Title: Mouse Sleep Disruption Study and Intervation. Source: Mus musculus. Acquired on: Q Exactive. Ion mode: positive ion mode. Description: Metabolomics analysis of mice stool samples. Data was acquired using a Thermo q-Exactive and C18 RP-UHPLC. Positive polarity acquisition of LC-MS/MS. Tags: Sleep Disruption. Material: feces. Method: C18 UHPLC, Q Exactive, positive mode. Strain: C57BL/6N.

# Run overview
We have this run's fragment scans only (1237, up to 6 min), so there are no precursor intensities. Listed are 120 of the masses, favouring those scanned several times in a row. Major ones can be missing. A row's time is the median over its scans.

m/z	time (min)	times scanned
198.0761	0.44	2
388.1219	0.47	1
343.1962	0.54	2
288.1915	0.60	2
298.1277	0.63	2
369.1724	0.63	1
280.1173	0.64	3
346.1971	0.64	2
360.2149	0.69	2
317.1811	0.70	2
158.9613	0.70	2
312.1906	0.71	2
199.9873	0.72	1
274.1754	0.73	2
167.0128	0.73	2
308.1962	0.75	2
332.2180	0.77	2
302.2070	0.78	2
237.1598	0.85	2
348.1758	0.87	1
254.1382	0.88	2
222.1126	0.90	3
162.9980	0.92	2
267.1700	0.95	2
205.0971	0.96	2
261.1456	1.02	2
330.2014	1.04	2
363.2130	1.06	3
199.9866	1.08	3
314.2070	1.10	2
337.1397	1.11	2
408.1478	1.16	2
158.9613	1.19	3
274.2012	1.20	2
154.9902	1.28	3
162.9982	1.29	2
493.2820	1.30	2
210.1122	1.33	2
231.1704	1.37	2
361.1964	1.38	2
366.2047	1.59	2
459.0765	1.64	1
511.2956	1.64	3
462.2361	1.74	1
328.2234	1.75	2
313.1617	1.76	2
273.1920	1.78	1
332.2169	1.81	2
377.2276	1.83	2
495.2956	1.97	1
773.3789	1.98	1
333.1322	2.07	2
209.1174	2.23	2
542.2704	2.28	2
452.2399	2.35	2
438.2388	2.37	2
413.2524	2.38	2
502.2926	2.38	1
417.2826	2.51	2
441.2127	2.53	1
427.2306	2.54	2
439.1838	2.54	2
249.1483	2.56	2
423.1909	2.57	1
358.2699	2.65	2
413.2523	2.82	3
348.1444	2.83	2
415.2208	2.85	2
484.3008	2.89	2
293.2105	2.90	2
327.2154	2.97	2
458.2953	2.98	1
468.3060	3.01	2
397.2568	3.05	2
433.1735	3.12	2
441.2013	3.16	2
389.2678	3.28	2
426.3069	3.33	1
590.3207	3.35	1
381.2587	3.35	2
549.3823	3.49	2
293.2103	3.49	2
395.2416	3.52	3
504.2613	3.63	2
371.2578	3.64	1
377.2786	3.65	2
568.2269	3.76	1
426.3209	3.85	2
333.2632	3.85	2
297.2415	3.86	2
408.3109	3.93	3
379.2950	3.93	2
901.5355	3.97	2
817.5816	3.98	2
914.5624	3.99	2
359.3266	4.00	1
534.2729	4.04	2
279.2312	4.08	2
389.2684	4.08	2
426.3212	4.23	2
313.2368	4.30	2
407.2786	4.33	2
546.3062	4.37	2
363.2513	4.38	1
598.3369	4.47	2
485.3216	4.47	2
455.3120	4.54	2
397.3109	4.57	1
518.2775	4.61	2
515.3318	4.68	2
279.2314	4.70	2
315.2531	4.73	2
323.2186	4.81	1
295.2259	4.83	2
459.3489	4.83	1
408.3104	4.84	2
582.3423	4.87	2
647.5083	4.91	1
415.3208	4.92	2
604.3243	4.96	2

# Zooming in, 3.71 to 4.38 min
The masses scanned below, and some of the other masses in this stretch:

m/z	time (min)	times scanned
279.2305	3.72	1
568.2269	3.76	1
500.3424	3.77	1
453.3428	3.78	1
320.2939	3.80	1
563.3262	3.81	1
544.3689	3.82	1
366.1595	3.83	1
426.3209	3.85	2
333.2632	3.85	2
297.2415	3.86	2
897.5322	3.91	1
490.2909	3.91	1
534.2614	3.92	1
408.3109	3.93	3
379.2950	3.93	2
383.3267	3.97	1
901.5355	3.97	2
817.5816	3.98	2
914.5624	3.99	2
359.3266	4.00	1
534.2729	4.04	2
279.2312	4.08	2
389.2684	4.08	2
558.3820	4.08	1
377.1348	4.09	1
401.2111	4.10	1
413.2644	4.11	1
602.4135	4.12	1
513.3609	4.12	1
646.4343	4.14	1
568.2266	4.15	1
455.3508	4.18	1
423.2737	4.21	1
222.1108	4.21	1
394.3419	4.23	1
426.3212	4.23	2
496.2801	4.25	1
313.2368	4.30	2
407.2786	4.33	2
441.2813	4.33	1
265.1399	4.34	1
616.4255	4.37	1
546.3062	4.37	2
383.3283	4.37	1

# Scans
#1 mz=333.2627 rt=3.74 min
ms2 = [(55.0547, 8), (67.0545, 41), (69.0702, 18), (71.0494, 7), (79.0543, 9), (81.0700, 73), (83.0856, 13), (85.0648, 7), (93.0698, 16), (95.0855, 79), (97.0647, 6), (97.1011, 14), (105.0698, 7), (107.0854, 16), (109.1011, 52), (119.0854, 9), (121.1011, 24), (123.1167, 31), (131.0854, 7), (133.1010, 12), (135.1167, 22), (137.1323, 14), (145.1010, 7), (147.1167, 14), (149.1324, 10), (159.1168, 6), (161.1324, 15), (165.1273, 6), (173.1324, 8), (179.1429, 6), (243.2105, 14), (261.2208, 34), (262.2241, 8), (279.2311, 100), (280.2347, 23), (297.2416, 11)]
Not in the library, but it fragments like 13,14-dihydro Prostaglandin F1-alpha (CCCCCC(O)CCC1C(O)CC(O)C1CCCCCCC(=O)O) offset by -26.0157 = -C2H2. Formula C18H36O5, [M+H]+. Probably C2H2 fewer; the site is not known. The scaffold is a hypothesis.
Peak formulas, by exact mass:
- m/z 297.2416 C18H33O3+ (2 H2O lost)
- m/z 279.2311 C18H31O2+ (3 H2O lost)
- m/z 261.2208 C18H29O+
- m/z 243.2105 C18H27+
- m/z 173.1324 C13H17+
- m/z 161.1324 C12H17+
- m/z 159.1168 C12H15+
- m/z 149.1324 C11H17+
- m/z 147.1167 C11H15+
- m/z 145.1010 C11H13+
- m/z 137.1323 C10H17+
- m/z 135.1167 C10H15+
- m/z 133.1010 C10H13+
- m/z 131.0854 C10H11+
- m/z 123.1167 C9H15+
- m/z 121.1011 C9H13+
- m/z 119.0854 C9H11+
- m/z 109.1011 C8H13+
- m/z 107.0854 C8H11+
- m/z 105.0698 C8H9+
- m/z 97.1011 C7H13+
- m/z 95.0855 C7H11+
- m/z 93.0698 C7H9+
- m/z 83.0856 C6H11+
- m/z 81.0700 C6H9+
- m/z 79.0543 C6H7+
- m/z 69.0702 C5H9+
- m/z 67.0545 C5H7+
- m/z 55.0547 C4H7+

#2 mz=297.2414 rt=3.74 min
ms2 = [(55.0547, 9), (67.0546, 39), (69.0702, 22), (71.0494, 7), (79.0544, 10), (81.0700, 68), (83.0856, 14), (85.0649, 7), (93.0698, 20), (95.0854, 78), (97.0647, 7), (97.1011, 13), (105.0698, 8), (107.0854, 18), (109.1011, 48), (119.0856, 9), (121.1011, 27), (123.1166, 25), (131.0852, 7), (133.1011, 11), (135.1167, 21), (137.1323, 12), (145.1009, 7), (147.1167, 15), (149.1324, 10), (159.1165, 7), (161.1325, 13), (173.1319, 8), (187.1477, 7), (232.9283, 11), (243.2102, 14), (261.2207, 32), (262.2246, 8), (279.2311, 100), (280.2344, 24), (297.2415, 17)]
Elutes with scan 1, and together they fit one molecule, C18H36O5, as [M+H]+ there and [M+H-2H2O]+ here. So this ion is probably C18H33O3+.
Peak formulas, by exact mass:
- m/z 297.2415 precursor
- m/z 279.2311 C18H31O2+ (H2O lost)
- m/z 261.2207 C18H29O+ (2 H2O lost)
- m/z 243.2102 C18H27+ (3 H2O lost)
- m/z 161.1325 C12H17+
- m/z 159.1165 C12H15+
- m/z 149.1324 C11H17+
- m/z 147.1167 C11H15+
- m/z 145.1009 C11H13+
- m/z 137.1323 C10H17+
- m/z 135.1167 C10H15+
- m/z 133.1011 C10H13+
- m/z 131.0852 C10H11+
- m/z 123.1166 C9H15+
- m/z 121.1011 C9H13+
- m/z 119.0856 C9H11+
- m/z 109.1011 C8H13+
- m/z 107.0854 C8H11+
- m/z 105.0698 C8H9+
- m/z 97.1011 C7H13+
- m/z 97.0647 C6H9O+
- m/z 95.0854 C7H11+
- m/z 93.0698 C7H9+
- m/z 85.0649 C5H9O+
- m/z 83.0856 C6H11+
- m/z 81.0700 C6H9+
- m/z 79.0544 C6H7+
- m/z 71.0494 C4H7O+
- m/z 69.0702 C5H9+
- m/z 67.0546 C5H7+
- m/z 55.0547 C4H7+

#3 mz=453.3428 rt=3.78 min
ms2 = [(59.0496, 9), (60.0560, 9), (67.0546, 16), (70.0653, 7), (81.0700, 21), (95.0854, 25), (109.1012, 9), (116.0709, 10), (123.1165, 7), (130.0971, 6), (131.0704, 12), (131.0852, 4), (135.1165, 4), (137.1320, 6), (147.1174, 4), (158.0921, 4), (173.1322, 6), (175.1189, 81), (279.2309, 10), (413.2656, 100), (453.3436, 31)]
Small ions: 173.1322 C13H17+, 137.1320 C10H17+, 131.0704 C6H11O3+, 130.0971 C5H12N3O+, 123.1165 C9H15+, 116.0709 C5H10NO2+, 109.1012 C8H13+, 95.0854 C7H11+, 81.0700 C6H9+, 70.0653 C4H8N+, 67.0546 C5H7+, 59.0496 C3H7O+.

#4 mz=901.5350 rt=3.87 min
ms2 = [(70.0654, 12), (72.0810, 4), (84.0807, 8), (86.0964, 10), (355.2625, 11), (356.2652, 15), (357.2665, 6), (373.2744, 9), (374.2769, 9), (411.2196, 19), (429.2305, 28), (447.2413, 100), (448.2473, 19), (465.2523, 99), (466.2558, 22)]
Small ions: 86.0964 C5H12N+, 84.0807 C5H10N+, 70.0654 C4H8N+.

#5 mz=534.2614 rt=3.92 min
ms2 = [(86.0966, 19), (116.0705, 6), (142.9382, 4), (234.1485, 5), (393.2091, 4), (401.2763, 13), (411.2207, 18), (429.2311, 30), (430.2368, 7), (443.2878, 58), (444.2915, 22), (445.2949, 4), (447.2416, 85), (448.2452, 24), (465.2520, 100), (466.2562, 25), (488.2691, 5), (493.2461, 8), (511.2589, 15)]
Small ions: 116.0705 C5H10NO2+, 86.0966 C5H12N+.

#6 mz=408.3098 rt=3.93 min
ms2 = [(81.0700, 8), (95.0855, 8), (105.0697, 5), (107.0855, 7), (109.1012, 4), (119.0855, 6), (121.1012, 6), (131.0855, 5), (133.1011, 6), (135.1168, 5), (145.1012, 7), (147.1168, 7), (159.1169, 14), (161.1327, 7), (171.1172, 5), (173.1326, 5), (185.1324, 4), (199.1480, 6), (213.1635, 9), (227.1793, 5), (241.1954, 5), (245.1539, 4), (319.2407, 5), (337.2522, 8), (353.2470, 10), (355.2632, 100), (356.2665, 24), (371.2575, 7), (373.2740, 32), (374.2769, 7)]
[M+NH4]+ of C24H38O4; a weak lead is 7alpha-hydroxy-3-oxo-5beta-cholan-24-oate, CC(CCC(=O)O)C1CCC2C3C(O)CC4CC(=O)CCC4(C)C3CCC12C or something close to it. (p = 0.68). Likely class: Steroids and steroid derivatives.
Peak formulas, by exact mass:
- m/z 373.2740 C24H37O3+ (H2O + NH3 lost)
- m/z 355.2632 C24H35O2+ (2 H2O + NH3 lost)
- m/z 337.2522 C24H33O+
- m/z 319.2407 C24H31+
- m/z 213.1635 C16H21+
- m/z 199.1480 C15H19+
- m/z 185.1324 C14H17+
- m/z 173.1326 C13H17+
- m/z 171.1172 C13H15+
- m/z 161.1327 C12H17+
- m/z 159.1169 C12H15+
- m/z 147.1168 C11H15+
- m/z 145.1012 C11H13+
- m/z 135.1168 C10H15+
- m/z 133.1011 C10H13+
- m/z 131.0855 C10H11+
- m/z 121.1012 C9H13+
- m/z 119.0855 C9H11+
- m/z 109.1012 C8H13+
- m/z 107.0855 C8H11+
- m/z 105.0697 C8H9+
- m/z 95.0855 C7H11+
- m/z 81.0700 C6H9+

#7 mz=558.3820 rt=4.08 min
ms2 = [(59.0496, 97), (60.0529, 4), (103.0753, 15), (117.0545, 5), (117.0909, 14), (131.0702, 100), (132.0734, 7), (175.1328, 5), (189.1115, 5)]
Likely formula C26H52O11 ([M+NH4]+, ion C26H56NO11+). A better scan would help confirm this. (p = 0.77).
Peak formulas, by exact mass:
- m/z 189.1115 C9H17O4+
- m/z 175.1328 C9H19O3+
- m/z 131.0702 C6H11O3+
- m/z 117.0909 C6H13O2+
- m/z 117.0545 C5H9O3+
- m/z 103.0753 C5H11O2+
- m/z 59.0496 C3H7O+

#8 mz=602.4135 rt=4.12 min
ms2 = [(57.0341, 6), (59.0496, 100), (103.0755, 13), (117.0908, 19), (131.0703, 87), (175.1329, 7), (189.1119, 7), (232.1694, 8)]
Candidate ion formulas, none certain: C30H62NNaO7P+ 0.11. Small ions: 103.0755 C5H11O2+, 59.0496 C3H7O+, 57.0341 C3H5O+.

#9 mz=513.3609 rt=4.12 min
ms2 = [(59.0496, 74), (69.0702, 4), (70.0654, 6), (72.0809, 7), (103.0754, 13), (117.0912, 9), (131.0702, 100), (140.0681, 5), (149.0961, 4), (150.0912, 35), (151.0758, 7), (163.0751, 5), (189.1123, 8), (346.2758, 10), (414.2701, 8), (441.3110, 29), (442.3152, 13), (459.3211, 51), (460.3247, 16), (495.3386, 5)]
Small ions: 117.0912 C6H13O2+, 72.0809 C4H10N+, 70.0654 C4H8N+, 59.0496 C3H7O+.

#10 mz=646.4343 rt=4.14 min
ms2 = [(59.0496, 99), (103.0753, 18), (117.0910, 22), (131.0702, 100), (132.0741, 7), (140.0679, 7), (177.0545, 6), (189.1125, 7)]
Best ion formula, uncertain: C30H64NO13+. (p = 0.72).
Peak formulas, by exact mass:
- m/z 189.1125 C9H17O4+
- m/z 177.0545 C10H9O3+
- m/z 131.0702 C6H11O3+
- m/z 117.0910 C6H13O2+
- m/z 103.0753 C5H11O2+
- m/z 59.0496 C3H7O+

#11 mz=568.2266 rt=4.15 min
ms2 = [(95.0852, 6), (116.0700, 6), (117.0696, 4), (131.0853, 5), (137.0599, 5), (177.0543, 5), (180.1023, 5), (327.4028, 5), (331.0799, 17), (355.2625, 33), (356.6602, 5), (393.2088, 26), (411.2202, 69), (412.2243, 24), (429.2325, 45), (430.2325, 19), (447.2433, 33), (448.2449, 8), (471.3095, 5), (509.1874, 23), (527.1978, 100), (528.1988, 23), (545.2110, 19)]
Small ions: 131.0853 C10H11+, 116.0700 C5H10NO2+, 95.0852 C7H11+.

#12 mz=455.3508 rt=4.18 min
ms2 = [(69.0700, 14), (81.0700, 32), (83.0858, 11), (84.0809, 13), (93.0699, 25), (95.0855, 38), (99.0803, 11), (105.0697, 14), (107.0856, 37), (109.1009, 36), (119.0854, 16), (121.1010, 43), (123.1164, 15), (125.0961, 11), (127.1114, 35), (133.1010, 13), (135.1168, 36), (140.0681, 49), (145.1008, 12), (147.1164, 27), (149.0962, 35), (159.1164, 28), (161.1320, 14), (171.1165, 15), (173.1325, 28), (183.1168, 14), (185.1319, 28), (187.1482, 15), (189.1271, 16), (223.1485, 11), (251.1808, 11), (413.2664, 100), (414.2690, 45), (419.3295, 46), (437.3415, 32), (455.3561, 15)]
Mass differences fit H2O to 437.3415, 2 H2O to 419.3295. Small ions: 173.1325 C13H17+, 171.1165 C13H15+, 161.1320 C12H17+, 159.1164 C12H15+, 149.0962 C10H13O+, 147.1164 C11H15+, 145.1008 C11H13+, 135.1168 C10H15+, 133.1010 C10H13+, 123.1164 C9H15+, 121.1010 C9H13+, 119.0854 C9H11+, 109.1009 C8H13+, 107.0856 C8H11+, 105.0697 C8H9+, 95.0855 C7H11+, 93.0699 C7H9+, 84.0809 C5H10N+, 83.0858 C6H11+, 81.0700 C6H9+, 69.0700 C5H9+.

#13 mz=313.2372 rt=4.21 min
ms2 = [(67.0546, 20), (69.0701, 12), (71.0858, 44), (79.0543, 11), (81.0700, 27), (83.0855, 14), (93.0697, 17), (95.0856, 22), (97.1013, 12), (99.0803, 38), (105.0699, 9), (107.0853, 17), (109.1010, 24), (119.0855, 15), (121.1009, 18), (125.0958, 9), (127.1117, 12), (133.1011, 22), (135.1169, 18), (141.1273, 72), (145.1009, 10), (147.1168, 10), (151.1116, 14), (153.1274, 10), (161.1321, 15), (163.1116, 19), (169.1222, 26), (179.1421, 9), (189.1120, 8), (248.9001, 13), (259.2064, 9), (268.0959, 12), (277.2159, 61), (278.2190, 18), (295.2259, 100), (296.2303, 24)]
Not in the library, but it fragments like FA 18:2;O offset by +15.9949 = +O. Formula C18H32O4, [M+H]+. Treat the relationship as a lead only.
Peak formulas, by exact mass:
- m/z 295.2259 C18H31O3+ (H2O lost)
- m/z 277.2159 C18H29O2+ (2 H2O lost)
- m/z 259.2064 C18H27O+ (3 H2O lost)
- m/z 179.1421 C12H19O+
- m/z 169.1222 C10H17O2+
- m/z 163.1116 C11H15O+
- m/z 161.1321 C12H17+
- m/z 153.1274 C10H17O+
- m/z 151.1116 C10H15O+
- m/z 147.1168 C11H15+
- m/z 145.1009 C11H13+
- m/z 135.1169 C10H15+
- m/z 133.1011 C10H13+
- m/z 127.1117 C8H15O+
- m/z 125.0958 C8H13O+
- m/z 121.1009 C9H13+
- m/z 119.0855 C9H11+
- m/z 109.1010 C8H13+
- m/z 107.0853 C8H11+
- m/z 105.0699 C8H9+
- m/z 99.0803 C6H11O+
- m/z 97.1013 C7H13+
- m/z 95.0856 C7H11+
- m/z 93.0697 C7H9+
- m/z 83.0855 C6H11+
- m/z 81.0700 C6H9+
- m/z 79.0543 C6H7+
- m/z 71.0858 C5H11+
- m/z 69.0701 C5H9+
- m/z 67.0546 C5H7+

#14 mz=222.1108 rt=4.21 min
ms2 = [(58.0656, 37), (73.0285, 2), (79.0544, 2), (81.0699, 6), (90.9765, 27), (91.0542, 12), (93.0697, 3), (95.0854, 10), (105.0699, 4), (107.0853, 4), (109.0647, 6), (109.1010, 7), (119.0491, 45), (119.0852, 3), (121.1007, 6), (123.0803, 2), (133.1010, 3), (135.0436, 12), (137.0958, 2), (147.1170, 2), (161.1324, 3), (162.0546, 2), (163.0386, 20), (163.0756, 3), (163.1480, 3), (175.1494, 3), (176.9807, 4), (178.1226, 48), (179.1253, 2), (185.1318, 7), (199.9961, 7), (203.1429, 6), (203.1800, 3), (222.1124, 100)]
Ion formula C12H16NO3+; adduct and structure open. (p = 1.00).
Peak formulas, by exact mass:
- m/z 222.1124 precursor
- m/z 178.1226 C11H16NO+ (CO2 lost)
- m/z 163.0756 C10H11O2+ (C2H5NO lost)
- m/z 163.0386 C9H7O3+ (C3H9N lost)
- m/z 162.0546 C9H8NO2+ (C3H8O lost)
- m/z 147.1170 C11H15+ (CHNO3 lost)
- m/z 137.0958 C9H13O+ (C3H3NO2 lost)
- m/z 135.0436 C8H7O2+ (C4H9NO lost)
- m/z 133.1010 C10H13+ (C2H3NO3 lost)
- m/z 123.0803 C8H11O+ (C4H5NO2 lost)
- m/z 121.1007 C9H13+
- m/z 119.0852 C9H11+
- m/z 119.0491 C8H7O+
- m/z 109.1010 C8H13+
- m/z 109.0647 C7H9O+
- m/z 107.0853 C8H11+
- m/z 105.0699 C8H9+
- m/z 95.0854 C7H11+
- m/z 93.0697 C7H9+
- m/z 91.0542 C7H7+
- m/z 81.0699 C6H9+
- m/z 79.0544 C6H7+
- m/z 73.0285 C3H5O2+
- m/z 58.0656 C3H8N+
Possible structures for C12H16NO3 [M]+ (probability):
- C[N+](C)(C)CC(=O)c1ccc(C(=O)O)cc1 (in silico), p=0.10
- C[N+](C)(C)C(C(=O)O)C(=O)c1ccccc1 (in silico), p=0.10
- something else, p=0.80

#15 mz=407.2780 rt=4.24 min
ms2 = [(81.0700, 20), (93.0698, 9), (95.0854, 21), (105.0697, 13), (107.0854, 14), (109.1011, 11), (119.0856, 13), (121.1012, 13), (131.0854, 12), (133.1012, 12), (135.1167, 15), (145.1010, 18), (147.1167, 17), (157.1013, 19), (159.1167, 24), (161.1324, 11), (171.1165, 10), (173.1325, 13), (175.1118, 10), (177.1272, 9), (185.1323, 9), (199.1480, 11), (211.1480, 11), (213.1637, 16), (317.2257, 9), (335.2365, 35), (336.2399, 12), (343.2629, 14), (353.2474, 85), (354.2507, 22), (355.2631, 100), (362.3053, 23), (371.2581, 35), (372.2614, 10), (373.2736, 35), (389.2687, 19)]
Ion formula C24H39O5+; adduct and structure open. (p = 1.00). Likely class: Steroids and steroid derivatives.
Peak formulas, by exact mass:
- m/z 389.2687 C24H37O4+ (H2O lost)
- m/z 371.2581 C24H35O3+ (2 H2O lost)
- m/z 353.2474 C24H33O2+ (3 H2O lost)
- m/z 343.2629 C23H35O2+ (CH2O2 + H2O lost)
- m/z 335.2365 C24H31O+
- m/z 317.2257 C24H29+
- m/z 213.1637 C16H21+
- m/z 211.1480 C16H19+
- m/z 199.1480 C15H19+
- m/z 185.1323 C14H17+
- m/z 177.1272 C12H17O+
- m/z 175.1118 C12H15O+
- m/z 173.1325 C13H17+
- m/z 171.1165 C13H15+
- m/z 161.1324 C12H17+
- m/z 159.1167 C12H15+
- m/z 157.1013 C12H13+
- m/z 147.1167 C11H15+
- m/z 145.1010 C11H13+
- m/z 135.1167 C10H15+
- m/z 133.1012 C10H13+
- m/z 131.0854 C10H11+
- m/z 121.1012 C9H13+
- m/z 119.0856 C9H11+
- m/z 109.1011 C8H13+
- m/z 107.0854 C8H11+
- m/z 105.0697 C8H9+
- m/z 95.0854 C7H11+
- m/z 93.0698 C7H9+
- m/z 81.0700 C6H9+

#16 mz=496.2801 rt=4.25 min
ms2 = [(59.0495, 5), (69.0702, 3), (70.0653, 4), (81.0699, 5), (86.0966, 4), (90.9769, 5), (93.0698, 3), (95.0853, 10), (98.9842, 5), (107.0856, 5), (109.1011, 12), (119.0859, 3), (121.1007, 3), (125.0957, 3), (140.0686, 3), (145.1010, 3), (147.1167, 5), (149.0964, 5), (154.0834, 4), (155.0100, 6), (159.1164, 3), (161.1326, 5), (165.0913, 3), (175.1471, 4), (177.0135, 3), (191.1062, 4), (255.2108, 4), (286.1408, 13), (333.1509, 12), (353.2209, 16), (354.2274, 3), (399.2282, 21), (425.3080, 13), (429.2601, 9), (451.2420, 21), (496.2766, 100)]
Likely formula C26H39N3O5 ([M+Na]+, ion C26H39N3NaO5+). (p = 0.78). Likely class: Carboxylic acids and derivatives. This ion alone may not settle the call.
Peak formulas, by exact mass:
- m/z 496.2766 precursor
- m/z 451.2420 C24H34N3NaO4+•
- m/z 429.2601 C24H38NaO5+ (C2HN3 lost)
- m/z 399.2282 C23H31N2O4+ (C3H8NNaO lost)
- m/z 354.2274 C19H32NO5+
- m/z 255.2108 C19H27+
- m/z 191.1062 C12H15O2+
- m/z 177.0135 C5H4N3NaO3+•
- m/z 175.1471 C13H19+
- m/z 165.0913 C10H13O2+
- m/z 161.1326 C12H17+
- m/z 159.1164 C12H15+
- m/z 154.0834 C6H13NNaO2+
- m/z 149.0964 C10H13O+
- m/z 147.1167 C11H15+
- m/z 145.1010 C11H13+
- m/z 140.0686 C5H11NNaO2+
- m/z 125.0957 C8H13O+
- m/z 121.1007 C9H13+
- m/z 119.0859 C9H11+
- m/z 109.1011 C8H13+
- m/z 107.0856 C8H11+
- m/z 95.0853 C7H11+
- m/z 93.0698 C7H9+
- m/z 86.0966 C5H12N+
- m/z 81.0699 C6H9+
- m/z 70.0653 C4H8N+
- m/z 69.0702 C5H9+
- m/z 59.0495 C3H7O+

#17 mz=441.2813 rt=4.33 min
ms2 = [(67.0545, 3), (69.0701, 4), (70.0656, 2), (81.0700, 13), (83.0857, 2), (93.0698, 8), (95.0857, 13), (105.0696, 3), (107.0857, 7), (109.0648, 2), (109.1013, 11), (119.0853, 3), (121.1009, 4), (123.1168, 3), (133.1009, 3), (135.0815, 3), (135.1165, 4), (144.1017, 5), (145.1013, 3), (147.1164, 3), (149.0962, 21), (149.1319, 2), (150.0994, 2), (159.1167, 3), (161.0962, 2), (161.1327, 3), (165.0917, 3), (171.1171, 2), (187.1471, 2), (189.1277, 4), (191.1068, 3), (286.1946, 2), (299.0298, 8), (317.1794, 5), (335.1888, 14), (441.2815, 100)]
Small ions: 171.1171 C13H15+, 165.0917 C10H13O2+, 161.1327 C12H17+, 159.1167 C12H15+, 149.1319 C11H17+, 149.0962 C10H13O+, 147.1164 C11H15+, 145.1013 C11H13+, 135.1165 C10H15+, 133.1009 C10H13+, 123.1168 C9H15+, 121.1009 C9H13+, 119.0853 C9H11+, 109.1013 C8H13+, 107.0857 C8H11+, 105.0696 C8H9+, 95.0857 C7H11+, 93.0698 C7H9+, 83.0857 C6H11+, 81.0700 C6H9+, 70.0656 C4H8N+, 69.0701 C5H9+, 67.0545 C5H7+.

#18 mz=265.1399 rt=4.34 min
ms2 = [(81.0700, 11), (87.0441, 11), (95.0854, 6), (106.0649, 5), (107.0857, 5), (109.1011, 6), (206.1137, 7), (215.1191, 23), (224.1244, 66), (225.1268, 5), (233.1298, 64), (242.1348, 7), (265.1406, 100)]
Best ion formula, uncertain: C13H22NaO4+. Much of the strong signal is not assigned to this ion.

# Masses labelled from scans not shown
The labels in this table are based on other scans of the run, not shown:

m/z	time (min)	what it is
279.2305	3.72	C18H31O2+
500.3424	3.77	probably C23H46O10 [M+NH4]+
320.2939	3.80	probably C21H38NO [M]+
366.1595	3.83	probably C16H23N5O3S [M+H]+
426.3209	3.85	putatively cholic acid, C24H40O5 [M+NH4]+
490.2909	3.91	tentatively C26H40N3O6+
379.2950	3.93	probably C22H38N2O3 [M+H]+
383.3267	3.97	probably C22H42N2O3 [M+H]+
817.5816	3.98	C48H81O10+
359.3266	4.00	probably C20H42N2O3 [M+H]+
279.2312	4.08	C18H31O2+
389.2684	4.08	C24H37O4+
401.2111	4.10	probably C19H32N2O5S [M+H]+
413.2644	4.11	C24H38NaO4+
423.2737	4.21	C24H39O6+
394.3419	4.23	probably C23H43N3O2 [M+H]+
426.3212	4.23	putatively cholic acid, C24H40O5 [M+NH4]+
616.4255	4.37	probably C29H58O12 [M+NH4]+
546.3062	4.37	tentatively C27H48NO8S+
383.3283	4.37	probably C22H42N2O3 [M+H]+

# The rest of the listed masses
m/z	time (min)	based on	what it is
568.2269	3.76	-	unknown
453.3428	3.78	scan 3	unknown
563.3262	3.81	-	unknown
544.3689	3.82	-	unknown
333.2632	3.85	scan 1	probably C18H36O5 [M+H]+
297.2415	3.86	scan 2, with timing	probably [M+H-2H2O]+ of the molecule that gives 333.2632 (C18H36O5)
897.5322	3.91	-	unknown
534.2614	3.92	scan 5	unknown
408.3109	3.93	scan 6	tentatively 7alpha-hydroxy-3-oxo-5beta-cholan-24-oate or an isomer, C24H38O4 [M+NH4]+
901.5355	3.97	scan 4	unknown
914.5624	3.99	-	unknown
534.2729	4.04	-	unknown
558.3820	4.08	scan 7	probably C26H52O11 [M+NH4]+
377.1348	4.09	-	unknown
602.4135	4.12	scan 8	unknown
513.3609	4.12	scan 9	unknown
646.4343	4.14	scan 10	tentatively C30H64NO13+
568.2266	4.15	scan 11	unknown
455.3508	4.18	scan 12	unknown
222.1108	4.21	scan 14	C12H16NO3+
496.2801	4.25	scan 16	probably C26H39N3O5 [M+Na]+
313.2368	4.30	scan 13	probably C18H32O4 [M+H]+
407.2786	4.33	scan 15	C24H39O5+
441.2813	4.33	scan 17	unknown
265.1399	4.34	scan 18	tentatively C13H22NaO4+ (the spectrum may be mixed)

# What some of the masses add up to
- At 3.85 min, 2 masses probably come from one molecule, C18H36O5: 333.2632 [M+H]+ and 297.2415 [M+H-2H2O]+.